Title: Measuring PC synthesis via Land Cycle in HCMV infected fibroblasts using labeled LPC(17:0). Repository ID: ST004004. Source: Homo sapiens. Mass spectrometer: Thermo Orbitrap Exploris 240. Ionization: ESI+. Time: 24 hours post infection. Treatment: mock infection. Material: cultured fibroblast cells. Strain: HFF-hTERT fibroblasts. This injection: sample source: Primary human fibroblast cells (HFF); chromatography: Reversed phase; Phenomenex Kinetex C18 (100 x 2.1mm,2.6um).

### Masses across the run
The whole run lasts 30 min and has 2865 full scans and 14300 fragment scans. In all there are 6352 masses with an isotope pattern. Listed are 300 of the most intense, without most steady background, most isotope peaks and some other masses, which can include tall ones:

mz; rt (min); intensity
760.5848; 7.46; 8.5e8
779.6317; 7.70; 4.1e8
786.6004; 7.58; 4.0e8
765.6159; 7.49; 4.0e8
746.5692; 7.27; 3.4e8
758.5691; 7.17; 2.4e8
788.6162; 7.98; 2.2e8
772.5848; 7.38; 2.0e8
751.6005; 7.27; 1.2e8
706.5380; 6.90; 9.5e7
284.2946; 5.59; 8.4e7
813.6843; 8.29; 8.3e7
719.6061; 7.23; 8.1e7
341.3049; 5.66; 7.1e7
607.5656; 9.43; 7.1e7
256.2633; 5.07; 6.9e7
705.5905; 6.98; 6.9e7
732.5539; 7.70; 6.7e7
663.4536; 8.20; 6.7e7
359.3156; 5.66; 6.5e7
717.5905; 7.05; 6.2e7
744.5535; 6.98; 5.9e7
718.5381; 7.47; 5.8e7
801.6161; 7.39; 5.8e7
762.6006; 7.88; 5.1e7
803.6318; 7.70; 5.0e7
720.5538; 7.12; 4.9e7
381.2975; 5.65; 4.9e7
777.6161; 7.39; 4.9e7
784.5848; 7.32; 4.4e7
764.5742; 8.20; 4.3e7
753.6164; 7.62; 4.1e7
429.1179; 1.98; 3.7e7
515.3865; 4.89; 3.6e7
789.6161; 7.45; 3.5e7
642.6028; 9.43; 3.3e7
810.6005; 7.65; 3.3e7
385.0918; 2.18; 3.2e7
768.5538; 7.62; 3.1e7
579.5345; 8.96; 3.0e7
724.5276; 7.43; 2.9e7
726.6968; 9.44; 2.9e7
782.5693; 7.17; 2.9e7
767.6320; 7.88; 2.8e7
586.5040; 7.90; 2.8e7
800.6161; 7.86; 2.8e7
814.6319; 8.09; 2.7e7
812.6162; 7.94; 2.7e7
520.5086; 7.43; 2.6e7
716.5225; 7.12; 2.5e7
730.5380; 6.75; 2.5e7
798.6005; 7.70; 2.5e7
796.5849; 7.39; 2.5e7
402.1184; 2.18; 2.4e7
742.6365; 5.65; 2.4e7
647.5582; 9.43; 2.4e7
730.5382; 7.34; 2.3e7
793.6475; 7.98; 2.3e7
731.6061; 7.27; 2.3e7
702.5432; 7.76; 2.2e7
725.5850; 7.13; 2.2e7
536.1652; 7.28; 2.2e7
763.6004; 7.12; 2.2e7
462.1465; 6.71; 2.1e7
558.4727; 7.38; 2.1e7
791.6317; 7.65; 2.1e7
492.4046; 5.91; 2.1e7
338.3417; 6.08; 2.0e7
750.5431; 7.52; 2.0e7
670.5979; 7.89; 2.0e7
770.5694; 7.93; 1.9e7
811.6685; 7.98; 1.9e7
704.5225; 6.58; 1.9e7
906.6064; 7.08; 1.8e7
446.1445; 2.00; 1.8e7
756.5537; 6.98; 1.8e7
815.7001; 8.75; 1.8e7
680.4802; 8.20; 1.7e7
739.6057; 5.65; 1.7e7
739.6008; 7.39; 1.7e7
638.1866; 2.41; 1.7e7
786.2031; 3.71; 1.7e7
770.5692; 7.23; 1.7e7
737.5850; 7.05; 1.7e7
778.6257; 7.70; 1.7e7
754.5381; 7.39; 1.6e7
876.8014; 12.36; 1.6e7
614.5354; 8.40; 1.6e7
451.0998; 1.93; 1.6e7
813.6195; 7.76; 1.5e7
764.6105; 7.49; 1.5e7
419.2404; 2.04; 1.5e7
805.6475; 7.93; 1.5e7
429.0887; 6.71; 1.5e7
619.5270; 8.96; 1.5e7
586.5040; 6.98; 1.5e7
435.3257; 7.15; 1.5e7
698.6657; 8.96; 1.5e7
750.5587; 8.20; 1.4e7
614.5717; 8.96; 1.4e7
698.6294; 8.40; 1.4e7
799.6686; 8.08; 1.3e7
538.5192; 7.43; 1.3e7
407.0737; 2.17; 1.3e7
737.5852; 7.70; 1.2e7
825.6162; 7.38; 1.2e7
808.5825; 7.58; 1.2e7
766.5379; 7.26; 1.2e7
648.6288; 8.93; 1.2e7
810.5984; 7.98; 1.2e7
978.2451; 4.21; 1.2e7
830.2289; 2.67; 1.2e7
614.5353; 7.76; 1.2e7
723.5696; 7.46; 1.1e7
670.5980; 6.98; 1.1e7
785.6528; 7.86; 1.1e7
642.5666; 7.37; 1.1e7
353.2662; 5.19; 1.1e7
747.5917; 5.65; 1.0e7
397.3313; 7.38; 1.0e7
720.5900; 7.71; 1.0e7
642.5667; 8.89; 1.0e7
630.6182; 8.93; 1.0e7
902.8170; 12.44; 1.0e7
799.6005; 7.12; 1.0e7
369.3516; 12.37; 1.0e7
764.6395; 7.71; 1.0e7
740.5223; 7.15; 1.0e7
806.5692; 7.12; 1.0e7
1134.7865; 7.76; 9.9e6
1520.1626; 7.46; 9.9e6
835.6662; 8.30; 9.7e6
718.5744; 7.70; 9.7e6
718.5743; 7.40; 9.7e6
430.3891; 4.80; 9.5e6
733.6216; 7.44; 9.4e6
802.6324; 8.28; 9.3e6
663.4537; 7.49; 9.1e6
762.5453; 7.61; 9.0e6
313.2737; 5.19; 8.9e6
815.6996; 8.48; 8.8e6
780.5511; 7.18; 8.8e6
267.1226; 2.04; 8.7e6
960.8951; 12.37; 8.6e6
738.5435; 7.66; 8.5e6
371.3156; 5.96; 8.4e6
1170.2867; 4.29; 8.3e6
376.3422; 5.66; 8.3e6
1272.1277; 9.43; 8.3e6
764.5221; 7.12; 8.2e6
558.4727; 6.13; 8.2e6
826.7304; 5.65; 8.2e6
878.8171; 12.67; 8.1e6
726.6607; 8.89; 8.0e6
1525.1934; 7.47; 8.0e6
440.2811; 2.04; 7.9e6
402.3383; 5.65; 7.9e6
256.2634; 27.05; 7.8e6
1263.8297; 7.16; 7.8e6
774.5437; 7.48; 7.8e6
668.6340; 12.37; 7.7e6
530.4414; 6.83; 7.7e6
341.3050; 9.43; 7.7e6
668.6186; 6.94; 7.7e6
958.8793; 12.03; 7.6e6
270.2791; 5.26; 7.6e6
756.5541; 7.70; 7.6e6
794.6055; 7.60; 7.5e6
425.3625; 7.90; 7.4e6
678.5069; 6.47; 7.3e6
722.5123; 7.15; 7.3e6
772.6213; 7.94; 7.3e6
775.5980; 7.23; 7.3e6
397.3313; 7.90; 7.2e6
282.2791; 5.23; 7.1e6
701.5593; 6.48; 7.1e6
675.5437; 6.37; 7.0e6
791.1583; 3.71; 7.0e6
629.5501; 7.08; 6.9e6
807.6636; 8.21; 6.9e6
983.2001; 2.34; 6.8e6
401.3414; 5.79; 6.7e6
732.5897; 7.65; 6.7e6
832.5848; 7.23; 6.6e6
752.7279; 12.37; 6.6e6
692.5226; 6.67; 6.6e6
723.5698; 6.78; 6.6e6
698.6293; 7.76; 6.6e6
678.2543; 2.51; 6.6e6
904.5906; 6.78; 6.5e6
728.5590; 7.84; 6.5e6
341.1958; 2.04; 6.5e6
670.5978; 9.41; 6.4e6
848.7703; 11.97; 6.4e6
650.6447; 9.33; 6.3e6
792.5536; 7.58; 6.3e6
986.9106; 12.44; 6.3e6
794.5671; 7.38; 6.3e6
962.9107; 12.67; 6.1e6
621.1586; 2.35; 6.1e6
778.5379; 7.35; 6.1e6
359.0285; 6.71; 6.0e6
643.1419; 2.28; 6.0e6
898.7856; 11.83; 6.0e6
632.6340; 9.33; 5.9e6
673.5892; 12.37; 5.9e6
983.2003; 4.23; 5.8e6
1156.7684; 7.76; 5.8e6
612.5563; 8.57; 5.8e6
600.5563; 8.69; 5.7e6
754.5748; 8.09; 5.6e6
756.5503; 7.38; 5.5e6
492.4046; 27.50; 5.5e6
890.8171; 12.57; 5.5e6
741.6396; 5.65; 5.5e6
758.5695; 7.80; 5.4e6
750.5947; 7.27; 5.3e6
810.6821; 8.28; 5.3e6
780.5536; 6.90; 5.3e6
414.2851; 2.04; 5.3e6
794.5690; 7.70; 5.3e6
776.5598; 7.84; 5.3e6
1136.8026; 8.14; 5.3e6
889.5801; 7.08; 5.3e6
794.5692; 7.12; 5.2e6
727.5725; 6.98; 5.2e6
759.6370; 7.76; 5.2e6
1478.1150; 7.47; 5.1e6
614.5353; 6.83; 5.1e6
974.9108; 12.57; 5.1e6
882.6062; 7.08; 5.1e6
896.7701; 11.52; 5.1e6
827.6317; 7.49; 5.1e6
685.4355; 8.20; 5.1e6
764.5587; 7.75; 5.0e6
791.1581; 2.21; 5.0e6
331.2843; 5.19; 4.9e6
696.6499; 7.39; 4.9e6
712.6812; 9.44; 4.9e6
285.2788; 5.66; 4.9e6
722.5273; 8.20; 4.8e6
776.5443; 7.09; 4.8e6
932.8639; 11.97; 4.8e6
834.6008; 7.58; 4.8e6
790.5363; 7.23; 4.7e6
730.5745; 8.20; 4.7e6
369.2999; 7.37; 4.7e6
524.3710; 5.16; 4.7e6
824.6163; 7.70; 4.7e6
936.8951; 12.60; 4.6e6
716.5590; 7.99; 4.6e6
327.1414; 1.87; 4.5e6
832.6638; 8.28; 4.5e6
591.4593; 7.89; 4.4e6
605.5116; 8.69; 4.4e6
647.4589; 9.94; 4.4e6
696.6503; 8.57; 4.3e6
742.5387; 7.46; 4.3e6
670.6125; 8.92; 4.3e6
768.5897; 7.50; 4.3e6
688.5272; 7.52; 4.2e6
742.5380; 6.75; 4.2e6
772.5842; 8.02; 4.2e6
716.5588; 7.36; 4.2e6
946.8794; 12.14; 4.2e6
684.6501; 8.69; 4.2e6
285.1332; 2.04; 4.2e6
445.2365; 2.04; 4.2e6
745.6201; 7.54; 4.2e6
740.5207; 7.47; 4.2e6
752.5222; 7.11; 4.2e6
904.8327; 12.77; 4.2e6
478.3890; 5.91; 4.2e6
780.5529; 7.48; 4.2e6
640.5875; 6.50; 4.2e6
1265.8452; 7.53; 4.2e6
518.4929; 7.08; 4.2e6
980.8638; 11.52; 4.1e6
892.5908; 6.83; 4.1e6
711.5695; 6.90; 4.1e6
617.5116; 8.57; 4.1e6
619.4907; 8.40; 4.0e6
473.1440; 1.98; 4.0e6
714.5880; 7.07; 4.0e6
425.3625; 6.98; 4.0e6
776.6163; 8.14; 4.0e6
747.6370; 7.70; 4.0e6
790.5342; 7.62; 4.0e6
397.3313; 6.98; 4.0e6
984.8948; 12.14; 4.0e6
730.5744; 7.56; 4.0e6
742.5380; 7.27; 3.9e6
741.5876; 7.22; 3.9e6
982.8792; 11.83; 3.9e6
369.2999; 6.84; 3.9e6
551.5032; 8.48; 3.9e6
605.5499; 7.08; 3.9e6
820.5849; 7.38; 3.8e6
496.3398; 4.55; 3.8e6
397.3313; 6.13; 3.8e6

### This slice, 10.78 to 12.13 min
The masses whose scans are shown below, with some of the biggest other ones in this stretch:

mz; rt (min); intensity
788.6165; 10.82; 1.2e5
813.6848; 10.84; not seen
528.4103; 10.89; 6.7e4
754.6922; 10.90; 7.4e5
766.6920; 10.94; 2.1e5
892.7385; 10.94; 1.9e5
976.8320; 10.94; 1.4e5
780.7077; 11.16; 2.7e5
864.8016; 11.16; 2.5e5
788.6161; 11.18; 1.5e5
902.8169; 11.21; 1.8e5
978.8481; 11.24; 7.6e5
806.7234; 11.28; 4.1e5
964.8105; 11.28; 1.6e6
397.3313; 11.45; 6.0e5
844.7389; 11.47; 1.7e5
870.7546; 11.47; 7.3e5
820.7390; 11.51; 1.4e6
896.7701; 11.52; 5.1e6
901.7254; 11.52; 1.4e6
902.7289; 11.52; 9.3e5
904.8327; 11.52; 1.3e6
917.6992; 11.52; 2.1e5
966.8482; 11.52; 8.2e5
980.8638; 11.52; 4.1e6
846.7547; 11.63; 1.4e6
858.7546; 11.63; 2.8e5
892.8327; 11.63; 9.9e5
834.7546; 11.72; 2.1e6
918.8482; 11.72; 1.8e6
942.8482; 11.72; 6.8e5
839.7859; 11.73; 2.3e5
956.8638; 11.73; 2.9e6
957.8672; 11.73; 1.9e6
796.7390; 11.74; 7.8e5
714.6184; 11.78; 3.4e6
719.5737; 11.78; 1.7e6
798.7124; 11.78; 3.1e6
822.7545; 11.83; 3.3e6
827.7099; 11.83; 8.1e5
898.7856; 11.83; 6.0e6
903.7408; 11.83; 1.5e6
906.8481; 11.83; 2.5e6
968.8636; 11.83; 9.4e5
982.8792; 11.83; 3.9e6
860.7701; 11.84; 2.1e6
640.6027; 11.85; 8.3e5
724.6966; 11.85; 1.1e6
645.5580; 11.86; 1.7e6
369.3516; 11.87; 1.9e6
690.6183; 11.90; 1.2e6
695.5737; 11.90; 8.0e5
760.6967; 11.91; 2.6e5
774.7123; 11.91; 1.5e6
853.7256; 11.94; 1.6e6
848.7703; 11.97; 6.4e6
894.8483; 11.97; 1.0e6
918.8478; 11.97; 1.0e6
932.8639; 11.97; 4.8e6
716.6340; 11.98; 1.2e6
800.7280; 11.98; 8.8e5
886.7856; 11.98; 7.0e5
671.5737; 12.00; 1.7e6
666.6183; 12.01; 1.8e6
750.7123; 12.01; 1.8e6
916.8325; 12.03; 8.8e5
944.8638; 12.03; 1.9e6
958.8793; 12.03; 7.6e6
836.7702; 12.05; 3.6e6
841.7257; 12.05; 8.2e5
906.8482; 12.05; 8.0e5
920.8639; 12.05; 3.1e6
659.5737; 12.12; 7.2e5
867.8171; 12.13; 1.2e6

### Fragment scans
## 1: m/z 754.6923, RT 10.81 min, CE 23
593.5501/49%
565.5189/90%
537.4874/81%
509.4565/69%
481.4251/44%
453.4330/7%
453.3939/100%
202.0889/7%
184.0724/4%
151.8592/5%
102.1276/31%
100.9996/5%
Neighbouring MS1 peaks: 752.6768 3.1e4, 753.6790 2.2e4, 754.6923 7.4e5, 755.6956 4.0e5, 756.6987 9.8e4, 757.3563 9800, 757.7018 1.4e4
Composition C46H92NO6+; not identified further. Confidence 0.99. Likely class: Glycerolipids.
Annotated peaks:
453.3939 C28H53O4+
481.4251 C30H57O4+
509.4565 C32H61O4+
537.4874 C34H65O4+
565.5189 C36H69O4+
593.5501 C38H73O4+

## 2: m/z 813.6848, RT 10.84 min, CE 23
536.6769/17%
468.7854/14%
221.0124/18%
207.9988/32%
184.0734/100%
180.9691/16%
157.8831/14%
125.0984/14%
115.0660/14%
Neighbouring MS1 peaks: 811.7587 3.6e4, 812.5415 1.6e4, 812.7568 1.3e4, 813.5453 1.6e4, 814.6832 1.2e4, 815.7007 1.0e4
Fragments are those of a sphingomyelin. Mass fits SM 42:2;O2, C47H93N2O6P, as [M+H]+.
Annotated peaks:
184.0734 C5H15NO4P+

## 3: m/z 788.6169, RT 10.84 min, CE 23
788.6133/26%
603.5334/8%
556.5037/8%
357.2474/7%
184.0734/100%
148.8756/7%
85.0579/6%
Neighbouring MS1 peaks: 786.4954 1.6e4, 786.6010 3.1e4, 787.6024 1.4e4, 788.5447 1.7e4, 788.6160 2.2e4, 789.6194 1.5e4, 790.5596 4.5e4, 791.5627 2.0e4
[M+H]+ of PC 36:1, C44H86NO8P (rule-based lipid annotation).
Annotated peaks:
184.0734 C5H15NO4P+
603.5334 C39H71O4+
788.6133 C44H87NO8P+ precursor

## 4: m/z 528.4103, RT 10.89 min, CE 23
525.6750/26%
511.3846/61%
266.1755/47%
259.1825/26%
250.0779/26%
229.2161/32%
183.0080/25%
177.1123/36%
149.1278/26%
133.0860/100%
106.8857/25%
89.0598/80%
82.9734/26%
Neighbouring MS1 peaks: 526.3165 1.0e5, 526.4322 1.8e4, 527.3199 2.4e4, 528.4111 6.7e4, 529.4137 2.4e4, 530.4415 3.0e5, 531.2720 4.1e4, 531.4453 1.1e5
Composition C26H58NO9+; not identified further. Confidence 0.98. Likely class: Organooxygen compounds.
Annotated peaks:
89.0598 C4H9O2+
133.0860 C6H13O3+
177.1123 C8H17O4+
229.2161 C14H29O2+
266.1755 C15H24NO3+
511.3846 C26H55O9+ (NH3 lost)

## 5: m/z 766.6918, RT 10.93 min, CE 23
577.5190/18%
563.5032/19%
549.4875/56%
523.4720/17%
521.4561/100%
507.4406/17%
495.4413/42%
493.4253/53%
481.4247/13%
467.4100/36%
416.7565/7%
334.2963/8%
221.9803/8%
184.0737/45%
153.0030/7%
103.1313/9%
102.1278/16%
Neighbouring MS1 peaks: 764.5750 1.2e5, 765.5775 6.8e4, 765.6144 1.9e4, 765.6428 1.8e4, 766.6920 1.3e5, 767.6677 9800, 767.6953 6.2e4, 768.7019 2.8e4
Level 4: C47H92NO6+.
Annotated peaks:
102.1278 C6H16N+
467.4100 C29H55O4+
481.4247 C30H57O4+
493.4253 C31H57O4+
495.4413 C31H59O4+
507.4406 C32H59O4+
521.4561 C33H61O4+
523.4720 C33H63O4+
549.4875 C35H65O4+
563.5032 C36H67O4+
577.5190 C37H69O4+

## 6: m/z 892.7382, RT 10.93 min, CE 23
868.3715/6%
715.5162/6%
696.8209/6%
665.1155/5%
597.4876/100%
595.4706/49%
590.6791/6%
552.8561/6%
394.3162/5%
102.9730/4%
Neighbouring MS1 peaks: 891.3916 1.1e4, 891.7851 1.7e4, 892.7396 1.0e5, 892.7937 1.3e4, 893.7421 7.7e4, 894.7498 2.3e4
triacylglycerol; TG 54:8; C57H94O6; [M+NH4]+.
Annotated peaks:
394.3162 C20H44NO6+
595.4706 C39H63O4+
597.4876 C39H65O4+

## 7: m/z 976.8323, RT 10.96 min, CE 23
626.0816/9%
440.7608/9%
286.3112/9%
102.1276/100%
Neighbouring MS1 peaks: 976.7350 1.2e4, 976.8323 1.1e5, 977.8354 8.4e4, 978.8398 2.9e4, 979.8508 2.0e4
Composition C63H110NO6+; not identified further. Confidence 0.93. Likely class: Glycerolipids.
Annotated peaks:
286.3112 C18H40NO+

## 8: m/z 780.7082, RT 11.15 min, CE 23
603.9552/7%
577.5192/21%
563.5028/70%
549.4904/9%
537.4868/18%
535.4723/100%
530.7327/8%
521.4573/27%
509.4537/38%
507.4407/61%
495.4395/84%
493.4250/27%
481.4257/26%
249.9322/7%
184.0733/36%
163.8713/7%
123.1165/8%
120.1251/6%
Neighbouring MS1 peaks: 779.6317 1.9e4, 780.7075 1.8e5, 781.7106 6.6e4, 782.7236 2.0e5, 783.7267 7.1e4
[M+NH4]+ of TG 45:1, C48H90O6 (rule-based lipid annotation).
Annotated peaks:
123.1165 C9H15+
481.4257 C30H57O4+
493.4250 C31H57O4+
495.4395 C31H59O4+
507.4407 C32H59O4+
521.4573 C33H61O4+
535.4723 C34H63O4+
537.4868 C34H65O4+
563.5028 C36H67O4+
577.5192 C37H69O4+

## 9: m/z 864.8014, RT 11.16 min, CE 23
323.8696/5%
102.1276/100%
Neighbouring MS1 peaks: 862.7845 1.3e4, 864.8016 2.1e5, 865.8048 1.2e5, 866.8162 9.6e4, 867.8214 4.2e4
Composition C54H106NO6+; not identified further. Confidence 0.91.

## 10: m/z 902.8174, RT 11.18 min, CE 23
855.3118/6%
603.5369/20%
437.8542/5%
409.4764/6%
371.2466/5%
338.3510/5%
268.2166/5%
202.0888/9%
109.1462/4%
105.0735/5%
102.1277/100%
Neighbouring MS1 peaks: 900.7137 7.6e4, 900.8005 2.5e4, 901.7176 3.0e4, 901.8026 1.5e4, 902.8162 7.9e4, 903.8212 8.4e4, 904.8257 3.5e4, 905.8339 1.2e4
Composition C57H108NO6+; not identified further. Confidence 0.96. Likely class: Glycerolipids.
Annotated peaks:
409.4764 C29H61+

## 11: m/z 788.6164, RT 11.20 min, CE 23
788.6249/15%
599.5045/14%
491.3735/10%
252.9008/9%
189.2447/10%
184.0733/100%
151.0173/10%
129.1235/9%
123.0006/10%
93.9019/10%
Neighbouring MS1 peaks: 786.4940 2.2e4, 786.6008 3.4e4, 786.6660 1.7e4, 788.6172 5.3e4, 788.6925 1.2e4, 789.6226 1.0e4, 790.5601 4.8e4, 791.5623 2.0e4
[M+H]+ of PC 36:1, C44H86NO8P (rule-based lipid annotation). Only the total of carbons and double bonds is known.
Annotated peaks:
184.0733 C5H15NO4P+
788.6249 C44H87NO8P+ precursor

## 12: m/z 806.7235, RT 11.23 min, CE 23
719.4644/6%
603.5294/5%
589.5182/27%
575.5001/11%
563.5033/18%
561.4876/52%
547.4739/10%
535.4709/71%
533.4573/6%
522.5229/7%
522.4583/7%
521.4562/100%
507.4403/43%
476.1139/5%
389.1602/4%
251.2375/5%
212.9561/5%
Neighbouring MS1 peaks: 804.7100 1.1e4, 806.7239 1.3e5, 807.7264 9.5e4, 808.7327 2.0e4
Level 3: TG 47:2 | C50H92O6 | [M+NH4]+.
Annotated peaks:
251.2375 C17H31O+
507.4403 C32H59O4+
521.4562 C33H61O4+
522.5229 C34H68NO2+
533.4573 C34H61O4+
535.4709 C34H63O4+
561.4876 C36H65O4+
563.5033 C36H67O4+
589.5182 C38H69O4+

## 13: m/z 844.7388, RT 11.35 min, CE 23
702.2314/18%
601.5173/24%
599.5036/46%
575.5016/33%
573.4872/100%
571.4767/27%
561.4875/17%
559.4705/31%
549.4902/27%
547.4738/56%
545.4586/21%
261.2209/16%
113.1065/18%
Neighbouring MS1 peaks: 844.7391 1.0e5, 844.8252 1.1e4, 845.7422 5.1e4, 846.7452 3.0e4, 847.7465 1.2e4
triacylglycerol; TG 50:4; C53H94O6; [M+NH4]+.
Annotated peaks:
261.2209 C18H29O+
559.4705 C36H63O4+
561.4875 C36H65O4+
573.4872 C37H65O4+
575.5016 C37H67O4+
599.5036 C39H67O4+
601.5173 C39H69O4+

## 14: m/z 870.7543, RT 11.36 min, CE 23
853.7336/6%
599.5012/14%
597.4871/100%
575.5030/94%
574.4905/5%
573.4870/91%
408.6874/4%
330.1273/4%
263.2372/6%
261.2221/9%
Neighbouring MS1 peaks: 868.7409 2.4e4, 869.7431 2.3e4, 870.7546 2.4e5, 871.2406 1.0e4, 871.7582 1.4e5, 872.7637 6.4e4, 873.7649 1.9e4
[M+NH4]+ of TG 52:5, C55H96O6 (rule-based lipid annotation).
Annotated peaks:
261.2221 C18H29O+
263.2372 C18H31O+
573.4870 C37H65O4+
575.5030 C37H67O4+
597.4871 C39H65O4+

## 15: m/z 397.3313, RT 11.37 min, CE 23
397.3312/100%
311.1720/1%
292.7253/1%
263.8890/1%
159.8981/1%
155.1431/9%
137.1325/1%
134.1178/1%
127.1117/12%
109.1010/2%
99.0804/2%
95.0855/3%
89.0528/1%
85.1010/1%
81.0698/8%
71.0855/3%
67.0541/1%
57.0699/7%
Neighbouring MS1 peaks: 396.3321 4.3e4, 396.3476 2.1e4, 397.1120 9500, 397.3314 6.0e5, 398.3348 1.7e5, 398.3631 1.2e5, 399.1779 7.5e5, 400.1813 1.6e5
Composition C24H45O4+; not identified further. Confidence 0.99. Likely class: Fatty Acyls.
Annotated peaks:
57.0699 C4H9+
67.0541 C5H7+
71.0855 C5H11+
81.0698 C6H9+
85.1010 C6H13+
95.0855 C7H11+
99.0804 C6H11O+
109.1010 C8H13+
127.1117 C8H15O+
137.1325 C10H17+
155.1431 C10H19O+
397.3312 C24H45O4+ precursor
Chance of each structure for C24H46O5 [M+H-H2O]+:
[2-(hydroxymethyl)-2-(octanoyloxymethyl)butyl] decanoate, CCCCCCCCCC(=O)OCC(CC)(CO)COC(=O)CCCCCCC (0.18)
other (0.82)

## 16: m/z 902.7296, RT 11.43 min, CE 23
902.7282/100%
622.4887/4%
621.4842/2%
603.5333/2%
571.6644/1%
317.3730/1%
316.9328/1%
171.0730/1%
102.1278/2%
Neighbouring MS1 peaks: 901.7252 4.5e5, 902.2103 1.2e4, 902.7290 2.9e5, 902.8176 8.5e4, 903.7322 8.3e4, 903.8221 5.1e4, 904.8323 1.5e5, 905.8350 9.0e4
Composition C57H98NaO6+; not identified further. The selected precursor is its M+1 isotope peak.

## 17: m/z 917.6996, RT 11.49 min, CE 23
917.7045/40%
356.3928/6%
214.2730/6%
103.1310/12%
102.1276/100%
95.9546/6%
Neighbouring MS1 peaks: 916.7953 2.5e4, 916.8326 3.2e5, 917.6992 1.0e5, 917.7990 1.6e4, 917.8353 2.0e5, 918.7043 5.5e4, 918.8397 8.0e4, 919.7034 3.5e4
Composition C57H98KO6+; not identified further. This ion alone may not settle the call. Some main peaks are unassigned, so the spectrum may be mixed. The spectrum may be mixed.

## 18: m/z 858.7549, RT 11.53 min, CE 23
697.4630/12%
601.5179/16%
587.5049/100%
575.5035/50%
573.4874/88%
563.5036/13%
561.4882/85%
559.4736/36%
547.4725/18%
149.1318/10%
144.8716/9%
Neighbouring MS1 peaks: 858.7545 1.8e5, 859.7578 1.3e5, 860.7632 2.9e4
Level 3: TG 51:4 | C54H96O6 | [M+NH4]+. Sum composition; the individual chains are not resolved.
Annotated peaks:
149.1318 C11H17+
547.4725 C35H63O4+
561.4882 C36H65O4+
563.5036 C36H67O4+
573.4874 C37H65O4+
575.5035 C37H67O4+
601.5179 C39H69O4+

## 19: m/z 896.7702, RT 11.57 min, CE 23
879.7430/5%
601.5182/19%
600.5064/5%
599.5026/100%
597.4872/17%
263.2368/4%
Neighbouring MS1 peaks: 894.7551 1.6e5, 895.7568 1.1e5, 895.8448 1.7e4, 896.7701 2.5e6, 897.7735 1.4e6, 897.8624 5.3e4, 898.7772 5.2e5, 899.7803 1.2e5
Comes out with scan 17, and together they fit one molecule, C57H98O6, as [M+K]+ there and [M+NH4]+ here. Lipid: TG 54:6 (C57H98O6, [M+NH4]+).
Annotated peaks:
263.2368 C18H31O+
597.4872 C39H65O4+
599.5026 C39H67O4+
601.5182 C39H69O4+
879.7430 C57H99O6+ (NH3 lost)

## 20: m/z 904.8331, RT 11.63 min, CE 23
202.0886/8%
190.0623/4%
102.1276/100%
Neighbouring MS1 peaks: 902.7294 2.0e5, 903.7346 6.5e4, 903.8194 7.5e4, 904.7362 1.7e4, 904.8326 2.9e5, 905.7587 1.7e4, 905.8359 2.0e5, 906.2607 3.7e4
Composition C57H110NO6+; not identified further. Confidence 0.94. Likely class: Glycerolipids.

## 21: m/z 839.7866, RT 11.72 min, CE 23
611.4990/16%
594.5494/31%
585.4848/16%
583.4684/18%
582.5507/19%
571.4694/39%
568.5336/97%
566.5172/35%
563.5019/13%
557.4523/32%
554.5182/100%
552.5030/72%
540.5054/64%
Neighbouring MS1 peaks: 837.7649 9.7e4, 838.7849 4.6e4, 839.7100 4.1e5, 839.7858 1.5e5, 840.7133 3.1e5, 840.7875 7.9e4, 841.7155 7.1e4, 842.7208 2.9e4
Tentative composition C52H104NO6+. The selected precursor is its M+1 isotope peak. The spectrum may be mixed.

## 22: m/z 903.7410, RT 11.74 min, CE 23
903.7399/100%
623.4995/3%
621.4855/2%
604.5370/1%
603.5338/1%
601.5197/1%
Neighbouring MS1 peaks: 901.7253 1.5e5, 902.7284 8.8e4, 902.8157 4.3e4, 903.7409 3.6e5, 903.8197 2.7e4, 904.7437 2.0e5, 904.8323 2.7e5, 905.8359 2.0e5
Ion C57H100NaO6+, likely [M+Na]+ of C57H100O6; structure open. Confidence 0.96. Likely class: Glycerolipids.
Annotated peaks:
601.5197 C39H69O4+
621.4855 C39H66NaO4+
623.4995 C39H68NaO4+
903.7399 C57H100NaO6+ precursor

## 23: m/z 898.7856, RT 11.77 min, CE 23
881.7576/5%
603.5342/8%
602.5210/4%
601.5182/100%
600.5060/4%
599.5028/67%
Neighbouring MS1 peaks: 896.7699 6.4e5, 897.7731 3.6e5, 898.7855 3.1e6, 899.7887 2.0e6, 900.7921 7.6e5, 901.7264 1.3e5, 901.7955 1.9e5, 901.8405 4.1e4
Elutes with scan 22, and together they fit one molecule, C57H100O6, as [M+Na]+ there and [M+NH4]+ here. [M+NH4]+ of TG 54:5, C57H100O6 (rule-based lipid annotation).
Annotated peaks:
599.5028 C39H67O4+
601.5182 C39H69O4+
603.5342 C39H71O4+
881.7576 C57H101O6+ (NH3 lost)

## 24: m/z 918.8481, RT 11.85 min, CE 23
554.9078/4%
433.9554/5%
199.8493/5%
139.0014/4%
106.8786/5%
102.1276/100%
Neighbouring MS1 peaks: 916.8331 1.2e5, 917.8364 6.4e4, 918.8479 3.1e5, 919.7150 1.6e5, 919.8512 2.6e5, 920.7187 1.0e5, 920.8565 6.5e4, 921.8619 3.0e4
Composition C58H112NO6+; not identified further. Confidence 0.91. Likely class: Glycerolipids.

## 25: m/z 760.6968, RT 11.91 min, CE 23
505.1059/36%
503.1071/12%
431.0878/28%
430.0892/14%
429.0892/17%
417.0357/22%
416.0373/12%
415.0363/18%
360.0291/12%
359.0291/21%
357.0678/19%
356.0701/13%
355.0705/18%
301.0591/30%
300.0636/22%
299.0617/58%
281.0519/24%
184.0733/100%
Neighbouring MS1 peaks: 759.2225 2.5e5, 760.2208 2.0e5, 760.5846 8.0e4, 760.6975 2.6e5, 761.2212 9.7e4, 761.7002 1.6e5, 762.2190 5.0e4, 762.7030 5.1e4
No confident match or formula. The spectrum may be mixed.

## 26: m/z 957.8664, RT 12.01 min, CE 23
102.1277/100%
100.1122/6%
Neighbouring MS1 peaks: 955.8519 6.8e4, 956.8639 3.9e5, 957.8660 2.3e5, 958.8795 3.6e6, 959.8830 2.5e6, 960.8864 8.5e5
Composition C61H114NO6+; not identified further. Confidence 0.92. Likely class: Glycerolipids. The selected precursor is its M+1 isotope peak.

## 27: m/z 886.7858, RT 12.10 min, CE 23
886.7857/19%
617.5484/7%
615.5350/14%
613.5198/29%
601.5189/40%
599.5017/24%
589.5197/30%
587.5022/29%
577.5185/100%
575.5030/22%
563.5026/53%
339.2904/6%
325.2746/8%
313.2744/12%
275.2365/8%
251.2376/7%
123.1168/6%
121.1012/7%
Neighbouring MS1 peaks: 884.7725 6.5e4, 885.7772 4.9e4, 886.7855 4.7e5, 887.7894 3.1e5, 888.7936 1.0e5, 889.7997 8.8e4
Lipid: TG 53:4 (C56H100O6, [M+NH4]+).
Annotated peaks:
121.1012 C9H13+
123.1168 C9H15+
251.2376 C17H31O+
275.2365 C19H31O+
313.2744 C19H37O3+
563.5026 C36H67O4+
575.5030 C37H67O4+
577.5185 C37H69O4+
587.5022 C38H67O4+
589.5197 C38H69O4+
599.5017 C39H67O4+
601.5189 C39H69O4+
613.5198 C40H69O4+
615.5350 C40H71O4+
617.5484 C40H73O4+
886.7857 C56H104NO6+ precursor

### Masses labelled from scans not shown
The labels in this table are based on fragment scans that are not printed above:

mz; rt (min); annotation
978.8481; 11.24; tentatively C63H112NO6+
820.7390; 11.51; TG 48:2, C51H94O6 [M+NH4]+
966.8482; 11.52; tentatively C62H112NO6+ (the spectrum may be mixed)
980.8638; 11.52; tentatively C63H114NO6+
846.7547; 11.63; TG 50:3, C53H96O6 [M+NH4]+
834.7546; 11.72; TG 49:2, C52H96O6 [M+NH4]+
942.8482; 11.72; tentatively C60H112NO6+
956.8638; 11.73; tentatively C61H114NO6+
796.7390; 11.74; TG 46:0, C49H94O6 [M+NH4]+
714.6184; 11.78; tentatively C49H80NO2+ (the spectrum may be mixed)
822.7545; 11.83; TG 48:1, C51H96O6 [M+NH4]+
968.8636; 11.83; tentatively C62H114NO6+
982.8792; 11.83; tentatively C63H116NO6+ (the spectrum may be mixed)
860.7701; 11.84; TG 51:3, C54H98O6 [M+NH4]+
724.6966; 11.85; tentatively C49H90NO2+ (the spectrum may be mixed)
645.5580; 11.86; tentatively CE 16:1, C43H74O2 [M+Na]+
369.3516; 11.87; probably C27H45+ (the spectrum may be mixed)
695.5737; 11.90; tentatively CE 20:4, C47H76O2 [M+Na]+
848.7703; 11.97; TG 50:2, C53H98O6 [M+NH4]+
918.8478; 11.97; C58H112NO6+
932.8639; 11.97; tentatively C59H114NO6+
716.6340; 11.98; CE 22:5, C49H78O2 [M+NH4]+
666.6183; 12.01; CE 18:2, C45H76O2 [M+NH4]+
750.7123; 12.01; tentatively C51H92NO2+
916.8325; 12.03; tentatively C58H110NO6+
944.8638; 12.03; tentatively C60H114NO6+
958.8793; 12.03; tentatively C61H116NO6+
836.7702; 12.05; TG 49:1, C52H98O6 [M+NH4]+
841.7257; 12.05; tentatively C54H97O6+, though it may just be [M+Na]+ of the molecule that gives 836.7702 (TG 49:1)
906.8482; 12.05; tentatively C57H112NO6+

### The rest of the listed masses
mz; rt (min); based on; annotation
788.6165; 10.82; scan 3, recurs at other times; PC 36:1, C44H86NO8P [M+H]+ (perhaps background, or a peak's tail)
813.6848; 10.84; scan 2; SM 42:2;O2, C47H93N2O6P [M+H]+ (not in the survey scan, so doubtful)
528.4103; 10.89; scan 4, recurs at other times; C26H58NO9+ (perhaps background, or a peak's tail)
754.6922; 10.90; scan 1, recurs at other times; C46H92NO6+ (perhaps background, or a peak's tail)
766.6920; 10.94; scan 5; C47H92NO6+
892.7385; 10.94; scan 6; TG 54:8, C57H94O6 [M+NH4]+
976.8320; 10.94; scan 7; C63H110NO6+
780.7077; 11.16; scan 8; TG 45:1, C48H90O6 [M+NH4]+
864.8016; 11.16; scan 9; C54H106NO6+
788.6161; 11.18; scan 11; PC 36:1, C44H86NO8P [M+H]+
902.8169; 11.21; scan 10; C57H108NO6+
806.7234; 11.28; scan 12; TG 47:2, C50H92O6 [M+NH4]+
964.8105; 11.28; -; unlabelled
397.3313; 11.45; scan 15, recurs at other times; C24H45O4+ (perhaps background, or a peak's tail)
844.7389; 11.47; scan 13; TG 50:4, C53H94O6 [M+NH4]+
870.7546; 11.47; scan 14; TG 52:5, C55H96O6 [M+NH4]+
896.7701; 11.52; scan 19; TG 54:6, C57H98O6 [M+NH4]+
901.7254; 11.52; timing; probably [M+Na]+ of the molecule that gives 896.7701 (TG 54:6)
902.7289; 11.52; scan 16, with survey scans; probably an isotope peak of 901.7254
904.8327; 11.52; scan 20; C57H110NO6+
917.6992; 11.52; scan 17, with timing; probably [M+K]+ of the molecule that gives 896.7701 (TG 54:6)
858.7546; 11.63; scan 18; TG 51:4, C54H96O6 [M+NH4]+
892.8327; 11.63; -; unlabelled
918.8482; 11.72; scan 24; C58H112NO6+
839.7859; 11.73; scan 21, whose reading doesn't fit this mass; unlabelled
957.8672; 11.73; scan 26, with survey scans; probably an isotope peak of 956.8638
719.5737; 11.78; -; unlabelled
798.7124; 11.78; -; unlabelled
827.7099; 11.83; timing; probably [M+Na]+ of the molecule that gives 822.7545 (TG 48:1)
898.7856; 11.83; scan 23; TG 54:5, C57H100O6 [M+NH4]+
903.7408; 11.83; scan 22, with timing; probably [M+Na]+ of the molecule that gives 898.7856 (TG 54:5)
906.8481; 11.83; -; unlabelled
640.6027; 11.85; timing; probably [M+NH4]+ of the molecule that gives 645.5580 (tentatively CE 16:1)
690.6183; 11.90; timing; probably [M+NH4]+ of the molecule that gives 695.5737 (tentatively CE 20:4)
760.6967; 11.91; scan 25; unlabelled
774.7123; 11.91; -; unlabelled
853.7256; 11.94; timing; probably [M+Na]+ of the molecule that gives 848.7703 (TG 50:2)
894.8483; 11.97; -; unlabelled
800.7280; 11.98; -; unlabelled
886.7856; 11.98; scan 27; TG 53:4, C56H100O6 [M+NH4]+
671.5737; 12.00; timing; probably [M+Na]+ of the molecule that gives 666.6183 (CE 18:2)
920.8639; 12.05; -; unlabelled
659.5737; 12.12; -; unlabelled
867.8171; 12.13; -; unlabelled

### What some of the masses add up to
- At 11.52 min, 3 masses probably come from one molecule, TG 54:6 (C57H98O6): 896.7701 [M+NH4]+, 901.7254 [M+Na]+ and 917.6992 [M+K]+.
- At 11.83 min, 2 masses probably come from one molecule, TG 54:5 (C57H100O6): 898.7856 [M+NH4]+ and 903.7408 [M+Na]+.
- At 11.83 min, 2 masses probably come from one molecule, TG 48:1 (C51H96O6): 822.7545 [M+NH4]+ and 827.7099 [M+Na]+.
- At 11.86 min, 2 masses probably come from one molecule, tentatively CE 16:1 (C43H74O2): 645.5580 [M+Na]+ and 640.6027 [M+NH4]+.
- At 11.90 min, 2 masses probably come from one molecule, tentatively CE 20:4 (C47H76O2): 695.5737 [M+Na]+ and 690.6183 [M+NH4]+.
- At 11.97 min, 2 masses probably come from one molecule, TG 50:2 (C53H98O6): 848.7703 [M+NH4]+ and 853.7256 [M+Na]+.
- At 12.01 min, 2 masses probably come from one molecule, CE 18:2 (C45H76O2): 666.6183 [M+NH4]+ and 671.5737 [M+Na]+.